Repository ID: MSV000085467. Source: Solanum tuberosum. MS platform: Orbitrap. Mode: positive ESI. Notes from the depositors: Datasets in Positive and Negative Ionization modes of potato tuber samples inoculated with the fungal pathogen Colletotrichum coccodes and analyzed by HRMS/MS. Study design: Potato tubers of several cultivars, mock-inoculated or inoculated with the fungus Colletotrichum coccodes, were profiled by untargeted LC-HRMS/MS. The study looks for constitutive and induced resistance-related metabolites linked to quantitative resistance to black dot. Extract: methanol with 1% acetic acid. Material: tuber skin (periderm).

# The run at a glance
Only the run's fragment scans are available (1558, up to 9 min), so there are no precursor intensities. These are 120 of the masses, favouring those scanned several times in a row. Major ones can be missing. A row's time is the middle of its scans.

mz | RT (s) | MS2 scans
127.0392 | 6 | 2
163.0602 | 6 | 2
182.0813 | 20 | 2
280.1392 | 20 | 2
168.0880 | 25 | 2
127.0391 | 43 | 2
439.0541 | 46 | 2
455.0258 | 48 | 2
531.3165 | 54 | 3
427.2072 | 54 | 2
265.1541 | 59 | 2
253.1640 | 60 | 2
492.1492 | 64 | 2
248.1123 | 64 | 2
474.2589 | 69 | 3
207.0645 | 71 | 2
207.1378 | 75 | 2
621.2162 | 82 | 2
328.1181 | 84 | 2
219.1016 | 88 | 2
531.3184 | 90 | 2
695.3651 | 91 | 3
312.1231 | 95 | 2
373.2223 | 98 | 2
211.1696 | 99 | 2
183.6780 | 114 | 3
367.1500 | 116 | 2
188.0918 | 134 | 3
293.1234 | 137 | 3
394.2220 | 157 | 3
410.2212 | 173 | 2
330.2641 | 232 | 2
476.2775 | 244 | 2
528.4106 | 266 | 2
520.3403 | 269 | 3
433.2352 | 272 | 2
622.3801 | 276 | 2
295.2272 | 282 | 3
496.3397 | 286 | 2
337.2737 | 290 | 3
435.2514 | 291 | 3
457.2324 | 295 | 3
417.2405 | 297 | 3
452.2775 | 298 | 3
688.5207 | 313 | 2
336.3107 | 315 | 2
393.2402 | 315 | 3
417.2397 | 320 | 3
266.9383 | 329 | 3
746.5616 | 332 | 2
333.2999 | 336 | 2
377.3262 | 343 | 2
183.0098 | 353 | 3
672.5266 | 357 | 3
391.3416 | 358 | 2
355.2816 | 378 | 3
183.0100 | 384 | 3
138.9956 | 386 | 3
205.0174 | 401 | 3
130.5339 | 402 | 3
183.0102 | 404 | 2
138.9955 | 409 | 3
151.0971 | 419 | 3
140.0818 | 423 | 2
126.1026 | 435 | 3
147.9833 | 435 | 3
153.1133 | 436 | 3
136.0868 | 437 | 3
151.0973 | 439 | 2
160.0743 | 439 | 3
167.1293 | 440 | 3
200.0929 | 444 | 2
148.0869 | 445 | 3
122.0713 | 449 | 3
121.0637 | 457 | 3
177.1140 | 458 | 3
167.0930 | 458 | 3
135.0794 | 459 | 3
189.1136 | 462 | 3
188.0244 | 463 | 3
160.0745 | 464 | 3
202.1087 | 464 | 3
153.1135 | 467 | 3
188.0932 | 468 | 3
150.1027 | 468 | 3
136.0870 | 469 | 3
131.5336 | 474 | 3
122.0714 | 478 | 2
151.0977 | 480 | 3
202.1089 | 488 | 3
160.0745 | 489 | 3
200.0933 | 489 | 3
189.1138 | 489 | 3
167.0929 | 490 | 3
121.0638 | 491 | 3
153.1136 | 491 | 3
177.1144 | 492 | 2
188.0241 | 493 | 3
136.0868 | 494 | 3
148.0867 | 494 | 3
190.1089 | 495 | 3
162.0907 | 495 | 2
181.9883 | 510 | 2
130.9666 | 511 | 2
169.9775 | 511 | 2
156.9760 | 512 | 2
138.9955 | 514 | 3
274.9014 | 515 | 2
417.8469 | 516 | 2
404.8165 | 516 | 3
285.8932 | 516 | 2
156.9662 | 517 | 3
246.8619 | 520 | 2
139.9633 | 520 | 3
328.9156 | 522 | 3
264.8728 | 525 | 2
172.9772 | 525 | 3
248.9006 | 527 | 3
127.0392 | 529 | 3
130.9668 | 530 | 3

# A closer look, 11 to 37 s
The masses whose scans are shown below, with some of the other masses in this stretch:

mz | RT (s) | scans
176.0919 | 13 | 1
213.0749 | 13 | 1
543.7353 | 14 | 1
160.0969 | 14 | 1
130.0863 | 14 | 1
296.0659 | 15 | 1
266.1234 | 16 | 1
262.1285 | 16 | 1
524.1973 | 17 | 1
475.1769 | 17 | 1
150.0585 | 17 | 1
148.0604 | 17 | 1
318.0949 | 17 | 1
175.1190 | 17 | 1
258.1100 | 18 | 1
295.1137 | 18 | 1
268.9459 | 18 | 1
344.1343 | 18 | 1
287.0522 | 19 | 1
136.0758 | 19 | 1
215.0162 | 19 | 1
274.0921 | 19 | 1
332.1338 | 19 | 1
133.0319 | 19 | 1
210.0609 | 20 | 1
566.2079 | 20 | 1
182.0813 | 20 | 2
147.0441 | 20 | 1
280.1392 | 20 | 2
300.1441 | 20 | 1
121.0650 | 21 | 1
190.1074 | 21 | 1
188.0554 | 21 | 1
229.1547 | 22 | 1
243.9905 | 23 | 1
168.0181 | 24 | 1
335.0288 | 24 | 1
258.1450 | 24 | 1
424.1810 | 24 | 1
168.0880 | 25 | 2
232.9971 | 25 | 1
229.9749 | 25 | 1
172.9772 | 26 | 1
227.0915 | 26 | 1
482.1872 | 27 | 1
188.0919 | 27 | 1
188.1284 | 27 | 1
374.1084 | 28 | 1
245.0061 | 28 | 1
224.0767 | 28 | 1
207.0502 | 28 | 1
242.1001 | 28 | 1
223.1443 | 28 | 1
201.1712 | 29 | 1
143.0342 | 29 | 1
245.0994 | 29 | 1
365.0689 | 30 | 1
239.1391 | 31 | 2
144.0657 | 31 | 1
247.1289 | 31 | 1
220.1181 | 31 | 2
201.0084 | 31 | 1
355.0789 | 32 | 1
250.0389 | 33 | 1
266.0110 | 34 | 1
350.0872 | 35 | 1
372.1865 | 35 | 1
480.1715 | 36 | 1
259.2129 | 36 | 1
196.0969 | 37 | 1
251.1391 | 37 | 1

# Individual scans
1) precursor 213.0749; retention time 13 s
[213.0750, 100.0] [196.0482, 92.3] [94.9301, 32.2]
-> Mass differences fit NH3 to 196.0482. [M+K]+ of C6H14N4O2; best candidate, uncertain: Arginine, NC(N)=NCCCC(N)C(=O)O. Estimated probability 0.61. Likely class: Carboxylic acids and derivatives. Another ion of the same compound would help confirm this.

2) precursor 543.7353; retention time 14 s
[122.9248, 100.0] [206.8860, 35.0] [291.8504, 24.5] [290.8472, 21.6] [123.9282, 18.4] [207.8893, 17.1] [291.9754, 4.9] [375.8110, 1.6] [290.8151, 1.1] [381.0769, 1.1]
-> Reads as inorganic or metal-containing ion. Estimated probability 0.80.

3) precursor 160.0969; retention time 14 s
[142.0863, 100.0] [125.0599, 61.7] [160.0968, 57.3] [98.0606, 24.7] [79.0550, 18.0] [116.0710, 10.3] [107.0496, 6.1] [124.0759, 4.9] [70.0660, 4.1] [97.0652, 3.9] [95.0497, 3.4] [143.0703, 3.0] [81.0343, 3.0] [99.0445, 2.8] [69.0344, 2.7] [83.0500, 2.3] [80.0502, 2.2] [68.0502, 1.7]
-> The ion is C7H14NO3+. Estimated probability 0.99.

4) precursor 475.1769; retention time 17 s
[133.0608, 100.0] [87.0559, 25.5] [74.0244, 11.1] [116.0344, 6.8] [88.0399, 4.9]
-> By mass alone: 116.0344 C4H6NO3+, 87.0559 C3H7N2O+, 74.0244 C2H4NO2+. Tentative formulas, best first: C16H31N2O14+ 0.26. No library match.

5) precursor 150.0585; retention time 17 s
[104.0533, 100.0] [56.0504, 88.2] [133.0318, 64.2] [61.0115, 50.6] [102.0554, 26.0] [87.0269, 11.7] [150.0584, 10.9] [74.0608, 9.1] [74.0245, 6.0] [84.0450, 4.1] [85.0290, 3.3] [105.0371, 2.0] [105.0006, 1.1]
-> Assigned product ions: 133.0318 C5H9O2S+, 104.0533 C4H10NS+, 56.0504 C3H6N+. [M+H]+ of Methionine (C5H11NO2S); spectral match. CSCCC(N)C(=O)O. Class: Organic acids and derivatives > Carboxylic acids and derivatives.

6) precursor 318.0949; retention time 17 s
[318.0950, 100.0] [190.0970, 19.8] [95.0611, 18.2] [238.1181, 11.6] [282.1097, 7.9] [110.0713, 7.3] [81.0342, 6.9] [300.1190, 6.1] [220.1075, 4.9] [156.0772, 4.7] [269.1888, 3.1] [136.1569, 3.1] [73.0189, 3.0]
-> The ion is C11H21KNO7+. Another ion of the same compound would help confirm this.

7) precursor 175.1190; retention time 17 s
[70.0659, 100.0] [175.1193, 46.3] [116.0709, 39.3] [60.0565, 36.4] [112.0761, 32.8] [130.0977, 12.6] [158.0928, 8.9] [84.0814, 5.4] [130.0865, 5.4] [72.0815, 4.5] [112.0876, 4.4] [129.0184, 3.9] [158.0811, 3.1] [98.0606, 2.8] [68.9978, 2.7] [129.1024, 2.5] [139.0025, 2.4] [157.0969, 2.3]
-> Comes out with scan 1, and the two masses fit one molecule, C6H14N4O2, as [M+K]+ there and [M+H]+ here. The precursor loses H3N (ammonia) to 158.0928. [M+H]+ of C6H14N4O2. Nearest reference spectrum Arginine, C(CCC(N)C(=O)O)NC(=N)N; the fit is partial, so an isomer is as likely. (Carboxylic acids and derivatives)

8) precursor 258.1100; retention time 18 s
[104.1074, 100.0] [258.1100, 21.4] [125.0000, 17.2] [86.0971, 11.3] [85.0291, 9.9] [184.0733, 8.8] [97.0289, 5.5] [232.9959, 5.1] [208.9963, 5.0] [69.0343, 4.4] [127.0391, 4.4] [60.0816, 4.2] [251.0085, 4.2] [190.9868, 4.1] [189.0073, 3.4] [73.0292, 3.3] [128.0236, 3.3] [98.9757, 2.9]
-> By mass alone: 104.1074 C5H14NO+, 97.0289 C5H5O2+, 86.0971 C5H12N+, 85.0291 C4H5O2+. Possible markers: 104.1074 (choline). Tentative formulas, best first: C8H21NO6P+ 0.56. If right, neutral C8H20NO6P, [M+H]+. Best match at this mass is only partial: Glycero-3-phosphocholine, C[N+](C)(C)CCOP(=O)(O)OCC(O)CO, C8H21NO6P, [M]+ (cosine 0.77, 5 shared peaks).

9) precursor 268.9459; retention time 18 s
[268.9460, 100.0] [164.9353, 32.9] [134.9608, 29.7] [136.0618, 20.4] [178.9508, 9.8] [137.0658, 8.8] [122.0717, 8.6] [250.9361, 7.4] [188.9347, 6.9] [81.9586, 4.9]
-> Reads as inorganic or metal-containing ion. This scan alone may not settle the call. Estimated probability 0.78.

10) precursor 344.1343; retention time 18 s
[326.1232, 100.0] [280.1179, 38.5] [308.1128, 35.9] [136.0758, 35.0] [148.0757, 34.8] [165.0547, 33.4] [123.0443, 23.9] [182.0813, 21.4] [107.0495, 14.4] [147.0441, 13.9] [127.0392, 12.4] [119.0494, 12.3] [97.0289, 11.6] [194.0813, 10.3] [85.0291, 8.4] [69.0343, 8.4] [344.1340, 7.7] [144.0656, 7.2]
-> Mass differences fit H2O to 326.1232, 2 H2O to 308.1128, CH2O2 + H2O to 280.1179, C6H10O5 to 182.0813. Fragment formulas: 326.1232 C15H20NO7+, 308.1128 C15H18NO6+, 280.1179 C14H18NO5+, 165.0547 C9H9O3+, 148.0757 C9H10NO+, 136.0758 C8H10NO+. Ion C15H22NO8+, likely [M+H]+ of C15H21NO8; structure open. Estimated probability 0.99. Likely class: Carboxylic acids and derivatives.
Ranked candidates for C15H21NO8 [M+H]+:
- N-(1-deoxy-fructopyranos-1-yl)-tyrosine betaine, O=C(O)C(Cc1ccc(O)cc1)NCC1(O)OCC(O)C(O)C1O: 0.18
- N-Fructosyl tyrosine, O=C(O)C(Cc1ccc(O)cc1)NCC1(O)OC(CO)C(O)C1O: 0.17
- O=C(O)C(Cc1ccc(O)cc1)NCC(=O)C(O)C(O)C(O)CO: 0.03
- other: 0.62

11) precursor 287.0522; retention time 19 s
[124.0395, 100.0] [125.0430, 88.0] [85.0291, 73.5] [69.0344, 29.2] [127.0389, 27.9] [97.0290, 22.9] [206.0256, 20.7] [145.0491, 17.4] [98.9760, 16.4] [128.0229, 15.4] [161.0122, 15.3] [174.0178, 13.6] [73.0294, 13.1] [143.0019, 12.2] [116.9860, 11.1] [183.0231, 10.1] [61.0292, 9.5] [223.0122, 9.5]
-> Ion formula probably C10H16KO7+. Another ion of the same compound would help confirm this.

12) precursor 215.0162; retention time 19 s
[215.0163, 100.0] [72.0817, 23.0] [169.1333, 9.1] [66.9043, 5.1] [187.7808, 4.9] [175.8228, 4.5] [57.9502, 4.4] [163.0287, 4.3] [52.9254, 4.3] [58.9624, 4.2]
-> The ion is C6H8NaO7+. Another ion of the same compound would help confirm this.

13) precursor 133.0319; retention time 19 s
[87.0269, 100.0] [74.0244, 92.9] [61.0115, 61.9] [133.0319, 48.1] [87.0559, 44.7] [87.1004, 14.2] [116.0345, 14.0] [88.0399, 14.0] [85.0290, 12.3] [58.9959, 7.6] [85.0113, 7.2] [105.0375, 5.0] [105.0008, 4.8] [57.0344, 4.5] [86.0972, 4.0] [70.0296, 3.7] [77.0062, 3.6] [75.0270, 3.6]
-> Comes out with scan 5, and together they fit one molecule, C5H11NO2S, as [M+H]+ there and [M+H-NH3]+ here. The ion is then C5H9O2S+.

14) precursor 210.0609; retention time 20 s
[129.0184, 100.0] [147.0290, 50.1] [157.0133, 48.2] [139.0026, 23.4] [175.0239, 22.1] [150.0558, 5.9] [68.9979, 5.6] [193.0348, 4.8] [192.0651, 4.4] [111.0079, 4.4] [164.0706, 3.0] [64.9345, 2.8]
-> Citric acid, C6H8O7, [M+NH4]+, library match (level 2). SMILES O=C(O)CC(O)(CC(=O)O)C(=O)O. Belongs to Organic acids and derivatives > Carboxylic acids and derivatives.

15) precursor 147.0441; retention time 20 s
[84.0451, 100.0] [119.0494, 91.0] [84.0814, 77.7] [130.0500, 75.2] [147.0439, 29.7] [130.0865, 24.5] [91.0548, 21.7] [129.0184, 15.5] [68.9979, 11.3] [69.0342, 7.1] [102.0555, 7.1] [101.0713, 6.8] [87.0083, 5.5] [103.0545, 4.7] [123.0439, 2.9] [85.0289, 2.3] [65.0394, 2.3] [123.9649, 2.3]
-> Mass differences fit CO to 119.0494, C6H6 to 68.9979. By mass alone: 91.0548 C7H7+, 84.0814 C5H10N+, 84.0451 C4H6NO+, 69.0342 C4H5O+. Possible markers: 91.0548 (benzyl or tropylium), 84.0814 (lysine or pipecolate immonium), 84.0451 (glutamate or glutamine fragment). No confident formula. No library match.

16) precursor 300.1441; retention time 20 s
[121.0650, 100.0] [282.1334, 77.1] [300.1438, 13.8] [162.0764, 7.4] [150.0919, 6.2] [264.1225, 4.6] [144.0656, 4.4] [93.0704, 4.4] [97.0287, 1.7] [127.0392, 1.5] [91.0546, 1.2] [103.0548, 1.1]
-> Peaks explained: 282.1334 C14H20NO5+, 264.1225 C14H18NO4+, 162.0764 C6H12NO4+, 150.0919 C9H12NO+, 144.0656 C6H10NO3+, 121.0650 C8H9O+. Ion C14H22NO6+, likely [M+H]+ of C14H21NO6; structure open. Estimated probability 0.99.
Ranked candidates for C14H21NO6 [M+H]+:
- Oc1ccc(CCNCC2(O)OCC(O)C(O)C2O)cc1 (in silico): 0.06
- OCC1OC(O)(CNCCc2ccc(O)cc2)C(O)C1O (in silico): 0.05
- other: 0.89

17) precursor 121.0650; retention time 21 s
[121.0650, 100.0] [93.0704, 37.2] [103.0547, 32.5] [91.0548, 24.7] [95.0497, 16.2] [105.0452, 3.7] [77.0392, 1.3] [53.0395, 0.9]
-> The ion is C8H9O+. Estimated probability 1.00.

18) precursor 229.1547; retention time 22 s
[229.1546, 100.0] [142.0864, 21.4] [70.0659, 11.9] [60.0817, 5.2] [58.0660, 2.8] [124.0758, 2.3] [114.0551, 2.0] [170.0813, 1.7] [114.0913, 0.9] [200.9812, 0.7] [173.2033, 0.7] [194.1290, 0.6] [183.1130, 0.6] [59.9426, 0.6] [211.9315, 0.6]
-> Fragment formulas: 142.0864 C7H12NO2+, 70.0659 C4H8N+, 60.0817 C3H10N+, 58.0660 C3H8N+. [M]+ of C11H21N2O3, probably Tmap, CC(C(=O)N1CCCC1C(=O)[O-])[N+](C)(C)C. Estimated probability 0.70. Likely class: Carboxylic acids and derivatives.
Ranked candidates for C11H20N2O3 [M]+:
- Tmap, CC(C(=O)N1CCCC1C(=O)[O-])[N+](C)(C)C: 0.70
- other: 0.30

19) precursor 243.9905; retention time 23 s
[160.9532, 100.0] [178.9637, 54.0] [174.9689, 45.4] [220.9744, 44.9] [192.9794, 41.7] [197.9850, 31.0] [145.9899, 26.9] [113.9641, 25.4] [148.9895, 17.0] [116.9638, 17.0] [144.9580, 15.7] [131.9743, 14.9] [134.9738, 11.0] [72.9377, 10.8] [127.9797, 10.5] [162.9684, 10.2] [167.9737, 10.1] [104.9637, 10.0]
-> Reads as inorganic or metal-containing ion. Estimated probability 0.80.

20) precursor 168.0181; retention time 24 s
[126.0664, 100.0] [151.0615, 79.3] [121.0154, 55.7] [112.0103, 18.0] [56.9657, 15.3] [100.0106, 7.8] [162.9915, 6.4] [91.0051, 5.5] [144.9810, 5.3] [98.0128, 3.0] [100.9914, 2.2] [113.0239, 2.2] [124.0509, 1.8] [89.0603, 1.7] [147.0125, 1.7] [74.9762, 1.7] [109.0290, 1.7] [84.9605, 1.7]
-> No confident formula. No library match.

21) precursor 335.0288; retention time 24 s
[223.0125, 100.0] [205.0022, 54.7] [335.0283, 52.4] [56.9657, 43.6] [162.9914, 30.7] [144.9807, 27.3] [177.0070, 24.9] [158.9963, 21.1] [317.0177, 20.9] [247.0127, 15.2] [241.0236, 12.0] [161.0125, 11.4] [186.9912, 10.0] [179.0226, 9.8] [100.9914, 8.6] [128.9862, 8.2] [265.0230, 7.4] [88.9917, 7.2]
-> Reads as metal adduct ion. Estimated probability 0.90.

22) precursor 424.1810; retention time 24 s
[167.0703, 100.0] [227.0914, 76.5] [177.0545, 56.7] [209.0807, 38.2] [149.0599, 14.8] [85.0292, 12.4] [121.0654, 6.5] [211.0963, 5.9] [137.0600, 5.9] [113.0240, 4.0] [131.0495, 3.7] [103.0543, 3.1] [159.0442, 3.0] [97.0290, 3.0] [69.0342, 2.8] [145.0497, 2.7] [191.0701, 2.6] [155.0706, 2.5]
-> Ion C17H30NO11+, likely [M+NH4]+ of C17H26O11; structure open. Estimated probability 1.00.
Ranked candidates for C17H26O11 [M+NH4]+:
- COc1cc(C(O)C(O)CO)cc(OC)c1OC1OC(CO)C(O)C(O)C1O: 0.15
- COc1cc(C(O)C(CO)OC2OC(CO)C(O)C(O)C2O)cc(OC)c1O: 0.13
- COc1cc(C(OC2OC(CO)C(O)C(O)C2O)C(O)CO)cc(OC)c1O: 0.12
- COc1cc(C(O)C(O)COC2OC(CO)C(O)C(O)C2O)cc(OC)c1O: 0.03
- other: 0.57

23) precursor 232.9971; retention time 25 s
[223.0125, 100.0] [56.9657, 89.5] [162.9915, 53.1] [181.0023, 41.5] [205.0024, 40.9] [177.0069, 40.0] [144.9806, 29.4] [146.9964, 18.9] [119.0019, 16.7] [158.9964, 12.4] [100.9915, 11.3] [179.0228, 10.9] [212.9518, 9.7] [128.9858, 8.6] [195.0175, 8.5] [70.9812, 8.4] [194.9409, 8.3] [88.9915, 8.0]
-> Likely calcium adduct ion: CaC6H9O7+. Estimated probability 0.96.

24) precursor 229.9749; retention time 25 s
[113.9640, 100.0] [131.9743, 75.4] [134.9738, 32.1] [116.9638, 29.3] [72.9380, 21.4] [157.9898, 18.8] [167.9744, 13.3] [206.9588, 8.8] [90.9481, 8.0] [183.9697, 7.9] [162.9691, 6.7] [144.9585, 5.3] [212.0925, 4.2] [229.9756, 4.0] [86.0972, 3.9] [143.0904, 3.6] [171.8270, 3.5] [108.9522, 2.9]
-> Reads as inorganic or metal-containing ion. Estimated probability 0.80.

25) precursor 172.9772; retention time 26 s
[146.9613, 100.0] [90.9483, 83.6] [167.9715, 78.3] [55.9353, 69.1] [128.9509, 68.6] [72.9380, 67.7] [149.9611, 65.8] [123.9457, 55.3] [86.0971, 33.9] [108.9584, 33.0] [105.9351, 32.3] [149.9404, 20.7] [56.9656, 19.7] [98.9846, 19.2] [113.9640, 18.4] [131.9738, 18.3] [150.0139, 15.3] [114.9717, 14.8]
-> Reads as inorganic or metal-containing ion. Estimated probability 0.80.

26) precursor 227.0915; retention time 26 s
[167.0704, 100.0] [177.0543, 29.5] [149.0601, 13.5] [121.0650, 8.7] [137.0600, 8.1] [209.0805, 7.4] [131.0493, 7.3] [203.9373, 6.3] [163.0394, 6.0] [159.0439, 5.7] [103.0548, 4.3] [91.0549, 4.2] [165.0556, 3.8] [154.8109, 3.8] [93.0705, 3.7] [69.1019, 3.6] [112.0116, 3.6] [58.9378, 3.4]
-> Fragments: 177.0543 C10H9O3+, 167.0704 C9H11O3+, 149.0601 C9H9O2+. The ion is C11H15O5+. Estimated probability 1.00.

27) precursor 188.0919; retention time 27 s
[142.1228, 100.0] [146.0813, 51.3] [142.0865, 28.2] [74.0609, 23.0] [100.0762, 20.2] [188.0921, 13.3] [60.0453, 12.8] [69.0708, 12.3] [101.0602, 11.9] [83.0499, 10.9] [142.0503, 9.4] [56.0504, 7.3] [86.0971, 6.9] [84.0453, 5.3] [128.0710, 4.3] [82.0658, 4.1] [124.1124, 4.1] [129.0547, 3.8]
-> Mass differences fit C2H2O to 146.0813, CH2O2 to 142.0865. The ion is C8H14NO4+. Estimated probability 1.00.

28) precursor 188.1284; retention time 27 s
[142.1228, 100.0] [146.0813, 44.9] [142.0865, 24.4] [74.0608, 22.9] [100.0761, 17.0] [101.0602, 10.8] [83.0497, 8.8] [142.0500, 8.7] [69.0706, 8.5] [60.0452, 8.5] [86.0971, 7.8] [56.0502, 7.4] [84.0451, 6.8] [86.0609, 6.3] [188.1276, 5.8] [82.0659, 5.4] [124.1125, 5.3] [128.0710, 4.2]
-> Mass differences fit C3H6 to 146.0813, CH2O2 to 142.1228, C2H6O to 142.0865. Fragment formulas: 146.0813 C6H12NO3+, 142.1228 C8H16NO+, 142.0865 C7H12NO2+, 74.0608 C3H8NO+. [M+H]+ of C9H17NO3; best candidate, uncertain: CC(O)C(NC1CCCC1)C(=O)O. Estimated probability 0.64. Likely class: Carboxylic acids and derivatives.
Ranked candidates for C9H17NO3 [M+H]+:
- CC(O)C(NC1CCCC1)C(=O)O: 0.64
- 3-methyl-2-(2-oxopropylamino)pentanoic acid, CCC(C)C(NCC(C)=O)C(=O)O: 0.08
- 4-methyl-2-(2-oxopropylamino)pentanoic acid, CC(=O)CNC(CC(C)C)C(=O)O: 0.03
- other: 0.25

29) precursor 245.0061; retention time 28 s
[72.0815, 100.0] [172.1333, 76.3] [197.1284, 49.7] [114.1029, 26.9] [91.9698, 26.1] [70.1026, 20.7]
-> Ion formula probably C7H10KO7+. Another ion of the same compound would help confirm this.

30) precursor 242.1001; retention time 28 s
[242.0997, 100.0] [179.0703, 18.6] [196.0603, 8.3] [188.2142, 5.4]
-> Ion formula probably C9H17NNaO5+. Another ion of the same compound would help confirm this.

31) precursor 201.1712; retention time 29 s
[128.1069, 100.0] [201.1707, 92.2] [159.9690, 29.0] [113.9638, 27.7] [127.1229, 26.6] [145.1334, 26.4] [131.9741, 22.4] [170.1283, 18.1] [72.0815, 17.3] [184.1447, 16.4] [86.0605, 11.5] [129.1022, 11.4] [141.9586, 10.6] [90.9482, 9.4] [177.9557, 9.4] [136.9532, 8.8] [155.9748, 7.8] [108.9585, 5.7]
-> Mass differences fit NH3 to 184.1447, CH5N to 170.1283. Fragment formulas: 128.1069 C7H14NO+, 127.1229 C7H15N2+. Ion C9H21N4O+, likely [M+H]+ of C9H20N4O; structure open. Estimated probability 0.89. Likely class: Carboxylic acids and derivatives.
Ranked candidates for C9H20N4O [M+H]+:
- CCC(=O)NCCCCNC(N)=NC (in silico): 0.17
- other: 0.83

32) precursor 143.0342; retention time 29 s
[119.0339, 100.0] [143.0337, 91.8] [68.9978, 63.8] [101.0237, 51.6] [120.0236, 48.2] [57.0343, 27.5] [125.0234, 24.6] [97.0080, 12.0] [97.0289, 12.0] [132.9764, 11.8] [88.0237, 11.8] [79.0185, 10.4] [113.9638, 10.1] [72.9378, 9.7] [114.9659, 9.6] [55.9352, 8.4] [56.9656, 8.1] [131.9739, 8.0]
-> Mass differences fit H2O to 125.0234, C2H2O to 101.0237, CH2O2 to 97.0289, C3H2O3 to 57.0343. The ion is C6H7O4+.

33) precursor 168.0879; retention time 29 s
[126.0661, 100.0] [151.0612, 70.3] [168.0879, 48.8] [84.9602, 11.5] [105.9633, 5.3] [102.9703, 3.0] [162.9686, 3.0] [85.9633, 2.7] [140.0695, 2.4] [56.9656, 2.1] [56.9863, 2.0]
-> Mass differences fit NH3 to 151.0612. Peaks explained: 151.0612 C6H7N4O+, 126.0661 C5H8N3O+. [M+H]+ of C6H9N5O; best candidate, uncertain: 2-(4-methyl-6-oxo-1H-pyrimidin-2-yl)guanidine, Cc1cc(=O)[nH]c(N=C(N)N)n1. Estimated probability 0.55.
Ranked candidates for C6H9N5O [M+H]+:
- 2-(4-methyl-6-oxo-1H-pyrimidin-2-yl)guanidine, Cc1cc(=O)[nH]c(N=C(N)N)n1: 0.55
- 2-amino-5,6,7,8-tetrahydro-3H-pteridin-4-one, Nc1nc2c(c(=O)[nH]1)NCCN2: 0.03
- other: 0.42

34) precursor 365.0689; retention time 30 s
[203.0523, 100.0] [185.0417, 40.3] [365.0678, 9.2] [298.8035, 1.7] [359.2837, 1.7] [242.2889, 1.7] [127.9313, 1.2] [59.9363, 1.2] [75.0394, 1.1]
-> Tentative formulas, best first: C17H17O7S+ 0.87. If right, neutral C17H16O7S, [M+H]+. Under C17H17O7S+: fragments: 203.0523 C12H11OS+, 185.0417 C12H9S+. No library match.

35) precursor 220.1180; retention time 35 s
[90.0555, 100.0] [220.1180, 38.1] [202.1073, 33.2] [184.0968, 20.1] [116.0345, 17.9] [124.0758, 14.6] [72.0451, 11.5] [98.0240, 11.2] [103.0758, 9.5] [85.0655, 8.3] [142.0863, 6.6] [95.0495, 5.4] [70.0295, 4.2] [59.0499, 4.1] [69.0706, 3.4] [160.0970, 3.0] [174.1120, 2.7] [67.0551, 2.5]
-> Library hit: pantothenic acid; C9H17NO5; [M+H]+; CC(C)(CO)C(O)C(=O)NCCC(=O)O. Belongs to Organic oxygen compounds / Organooxygen compounds.

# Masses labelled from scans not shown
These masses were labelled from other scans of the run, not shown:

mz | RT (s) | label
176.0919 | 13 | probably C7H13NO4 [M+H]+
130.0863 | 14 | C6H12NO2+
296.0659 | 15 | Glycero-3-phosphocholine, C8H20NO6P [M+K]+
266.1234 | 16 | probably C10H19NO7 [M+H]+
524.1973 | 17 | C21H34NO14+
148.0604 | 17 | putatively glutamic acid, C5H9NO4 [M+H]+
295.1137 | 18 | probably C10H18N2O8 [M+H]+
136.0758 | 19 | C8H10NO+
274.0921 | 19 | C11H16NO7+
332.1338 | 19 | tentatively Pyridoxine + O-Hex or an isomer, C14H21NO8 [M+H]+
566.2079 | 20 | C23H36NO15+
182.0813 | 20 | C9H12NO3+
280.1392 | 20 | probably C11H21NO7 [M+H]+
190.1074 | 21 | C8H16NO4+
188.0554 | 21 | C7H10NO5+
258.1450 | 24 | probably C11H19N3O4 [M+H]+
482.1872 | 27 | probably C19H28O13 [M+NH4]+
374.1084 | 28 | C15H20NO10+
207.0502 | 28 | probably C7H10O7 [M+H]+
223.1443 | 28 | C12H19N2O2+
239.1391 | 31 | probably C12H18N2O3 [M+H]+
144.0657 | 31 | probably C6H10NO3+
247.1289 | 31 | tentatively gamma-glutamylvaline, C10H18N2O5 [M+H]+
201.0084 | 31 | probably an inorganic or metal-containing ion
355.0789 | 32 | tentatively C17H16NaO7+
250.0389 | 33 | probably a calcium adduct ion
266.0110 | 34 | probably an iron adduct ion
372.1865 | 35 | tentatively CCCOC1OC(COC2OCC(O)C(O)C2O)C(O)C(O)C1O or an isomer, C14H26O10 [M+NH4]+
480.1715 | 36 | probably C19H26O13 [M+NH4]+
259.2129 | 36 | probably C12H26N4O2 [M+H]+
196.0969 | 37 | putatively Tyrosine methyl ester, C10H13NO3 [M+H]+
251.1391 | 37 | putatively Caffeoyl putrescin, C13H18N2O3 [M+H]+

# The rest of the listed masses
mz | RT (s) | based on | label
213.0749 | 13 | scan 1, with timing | probably [M+K]+ of the molecule that gives 175.1190 (tentatively Arginine or an isomer)
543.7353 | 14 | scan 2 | probably an inorganic or metal-containing ion
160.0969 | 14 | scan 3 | C7H14NO3+
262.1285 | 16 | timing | probably [M+H-H2O]+ of the molecule that gives 280.1392 (C11H21NO7)
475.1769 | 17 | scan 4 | unknown
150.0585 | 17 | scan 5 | putatively Methionine, C5H11NO2S [M+H]+
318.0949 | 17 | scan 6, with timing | probably [M+K]+ of the molecule that gives 280.1392 (C11H21NO7)
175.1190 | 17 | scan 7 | tentatively Arginine or an isomer, C6H14N4O2 [M+H]+
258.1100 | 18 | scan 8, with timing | probably [M+H]+ of the molecule that gives 296.0659 (Glycero-3-phosphocholine)
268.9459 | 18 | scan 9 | probably an inorganic or metal-containing ion
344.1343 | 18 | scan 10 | probably C15H21NO8 [M+H]+
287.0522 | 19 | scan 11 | tentatively C10H16KO7+
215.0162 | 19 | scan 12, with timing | probably [M+Na]+ of the molecule that gives 210.0609 (putatively Citric acid)
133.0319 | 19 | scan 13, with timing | probably [M+H-NH3]+ of the molecule that gives 150.0585 (putatively Methionine)
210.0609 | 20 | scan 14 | putatively Citric acid, C6H8O7 [M+NH4]+
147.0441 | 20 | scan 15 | unknown
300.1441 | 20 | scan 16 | probably C14H21NO6 [M+H]+
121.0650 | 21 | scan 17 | C8H9O+
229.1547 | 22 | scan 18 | likely Tmap, C11H21N2O3 [M]+
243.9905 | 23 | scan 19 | probably an inorganic or metal-containing ion
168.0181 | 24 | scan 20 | unknown
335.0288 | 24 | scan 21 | probably a metal adduct ion
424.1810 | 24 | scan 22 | probably C17H26O11 [M+NH4]+
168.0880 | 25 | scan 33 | tentatively 2-(4-methyl-6-oxo-1H-pyrimidin-2-yl)guanidine, C6H9N5O [M+H]+
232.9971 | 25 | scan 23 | probably a calcium adduct ion
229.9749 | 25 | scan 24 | probably an inorganic or metal-containing ion
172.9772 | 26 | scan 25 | probably an inorganic or metal-containing ion
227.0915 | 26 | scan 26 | C11H15O5+
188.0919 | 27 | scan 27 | C8H14NO4+
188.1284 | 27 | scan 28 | tentatively CC(O)C(NC1CCCC1)C(=O)O, C9H17NO3 [M+H]+
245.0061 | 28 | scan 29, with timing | probably [M+K]+ of the molecule that gives 207.0502 (C7H10O7)
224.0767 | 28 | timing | probably [M+NH4]+ of the molecule that gives 207.0502 (C7H10O7)
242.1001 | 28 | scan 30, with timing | probably [M+Na]+ of the molecule that gives 220.1181 (putatively pantothenic acid)
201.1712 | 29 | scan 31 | probably C9H20N4O [M+H]+
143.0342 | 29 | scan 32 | probably C6H7O4+
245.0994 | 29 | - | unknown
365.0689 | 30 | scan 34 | unknown
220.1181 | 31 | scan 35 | putatively pantothenic acid, C9H17NO5 [M+H]+
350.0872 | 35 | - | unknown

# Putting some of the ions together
- At 15 s, 2 masses probably come from one molecule, Glycero-3-phosphocholine (C8H20NO6P): 296.0659 [M+K]+ and 258.1100 [M+H]+.
- At 17 s, 2 masses probably come from one molecule, putatively Methionine (C5H11NO2S): 150.0585 [M+H]+ and 133.0319 [M+H-NH3]+.
- At 17 s, 2 masses probably come from one molecule, tentatively Arginine or an isomer (C6H14N4O2): 175.1190 [M+H]+ and 213.0749 [M+K]+.
- At 20 s, 2 masses probably come from one molecule, putatively Citric acid (C6H8O7): 210.0609 [M+NH4]+ and 215.0162 [M+Na]+.
- At 20 s, 3 masses probably come from one molecule, C11H21NO7: 280.1392 [M+H]+, 318.0949 [M+K]+ and 262.1285 [M+H-H2O]+.
- At 28 s, 3 masses probably come from one molecule, C7H10O7: 207.0502 [M+H]+, 224.0767 [M+NH4]+ and 245.0061 [M+K]+.
- At 31 s, 2 masses probably come from one molecule, putatively pantothenic acid (C9H17NO5): 220.1181 [M+H]+ and 242.1001 [M+Na]+.